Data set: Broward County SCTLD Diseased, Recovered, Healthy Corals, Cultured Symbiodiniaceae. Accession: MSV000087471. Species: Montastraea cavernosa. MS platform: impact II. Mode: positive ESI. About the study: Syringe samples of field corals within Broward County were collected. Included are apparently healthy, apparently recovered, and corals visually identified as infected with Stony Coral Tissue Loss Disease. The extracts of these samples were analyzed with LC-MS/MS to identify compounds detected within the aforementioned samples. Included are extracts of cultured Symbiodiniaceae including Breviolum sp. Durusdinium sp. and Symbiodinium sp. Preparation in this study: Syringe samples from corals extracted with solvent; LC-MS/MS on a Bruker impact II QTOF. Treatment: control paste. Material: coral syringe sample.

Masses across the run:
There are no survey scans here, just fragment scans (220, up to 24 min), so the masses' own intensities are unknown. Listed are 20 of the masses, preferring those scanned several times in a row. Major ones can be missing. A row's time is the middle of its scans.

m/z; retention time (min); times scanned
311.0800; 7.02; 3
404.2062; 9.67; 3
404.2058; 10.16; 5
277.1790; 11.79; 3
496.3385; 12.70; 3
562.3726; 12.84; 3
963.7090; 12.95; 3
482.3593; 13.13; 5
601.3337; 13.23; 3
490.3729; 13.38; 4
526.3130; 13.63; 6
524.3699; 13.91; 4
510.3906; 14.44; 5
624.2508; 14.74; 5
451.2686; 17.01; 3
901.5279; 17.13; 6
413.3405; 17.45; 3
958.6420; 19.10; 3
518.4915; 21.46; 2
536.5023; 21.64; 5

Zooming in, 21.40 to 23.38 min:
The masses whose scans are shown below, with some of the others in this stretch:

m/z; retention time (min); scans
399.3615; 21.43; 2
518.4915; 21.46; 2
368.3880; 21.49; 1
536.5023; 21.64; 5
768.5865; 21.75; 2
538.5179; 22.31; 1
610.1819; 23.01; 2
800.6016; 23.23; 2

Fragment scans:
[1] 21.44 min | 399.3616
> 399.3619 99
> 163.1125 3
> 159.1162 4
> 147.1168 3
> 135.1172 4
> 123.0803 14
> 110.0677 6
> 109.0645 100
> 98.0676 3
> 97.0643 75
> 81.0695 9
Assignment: Tentatively CCC(C)CCCC(C)C1CCC2C3CCC4=CC(=O)CCC4(C)C3CCC12C or a related isomer (C28H46O, [M+H]+). Likely class: Steroids and steroid derivatives.
Annotated peaks: m/z 81.0695 C6H9+; m/z 97.0643 C6H9O+; m/z 109.0645 C7H9O+; m/z 123.0803 C8H11O+; m/z 399.3619 precursor

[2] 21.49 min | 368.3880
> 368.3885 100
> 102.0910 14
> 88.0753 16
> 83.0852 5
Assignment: Ion formula probably C24H50NO+.
Candidates for C24H49NO [M+H]+, with the chance of each: 4-icosylmorpholine, CCCCCCCCCCCCCCCCCCCCN1CCOCC1, p=0.24; other, p=0.76
Annotated peaks: m/z 83.0852 C6H11+; m/z 88.0753 C4H10NO+; m/z 102.0910 C5H12NO+; m/z 368.3885 precursor

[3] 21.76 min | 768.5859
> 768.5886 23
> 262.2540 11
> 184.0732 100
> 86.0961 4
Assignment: Ion formula probably C44H83NO7P+. Likely class: Glycerophospholipids.
Annotated peaks: m/z 86.0961 C5H12N+; m/z 184.0732 C5H15NO4P+; m/z 262.2540 C18H32N+; m/z 768.5886 precursor

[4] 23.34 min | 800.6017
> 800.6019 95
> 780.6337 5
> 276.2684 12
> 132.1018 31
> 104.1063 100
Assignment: Ion formula probably C48H82NO8+.
Annotated peaks: m/z 104.1063 C5H14NO+; m/z 132.1018 C6H14NO2+; m/z 276.2684 C19H34N+; m/z 800.6019 precursor

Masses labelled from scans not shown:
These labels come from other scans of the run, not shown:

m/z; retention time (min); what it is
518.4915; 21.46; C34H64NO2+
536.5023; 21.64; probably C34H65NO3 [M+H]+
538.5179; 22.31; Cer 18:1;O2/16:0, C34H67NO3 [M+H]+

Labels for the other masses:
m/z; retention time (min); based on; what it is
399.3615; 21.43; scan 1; tentatively CCC(C)CCCC(C)C1CCC2C3CCC4=CC(=O)CCC4(C)C3CCC12C or an isomer, C28H46O [M+H]+
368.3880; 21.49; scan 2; tentatively C24H50NO+
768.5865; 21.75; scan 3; tentatively C44H83NO7P+
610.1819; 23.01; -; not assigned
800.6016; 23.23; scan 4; tentatively C48H82NO8+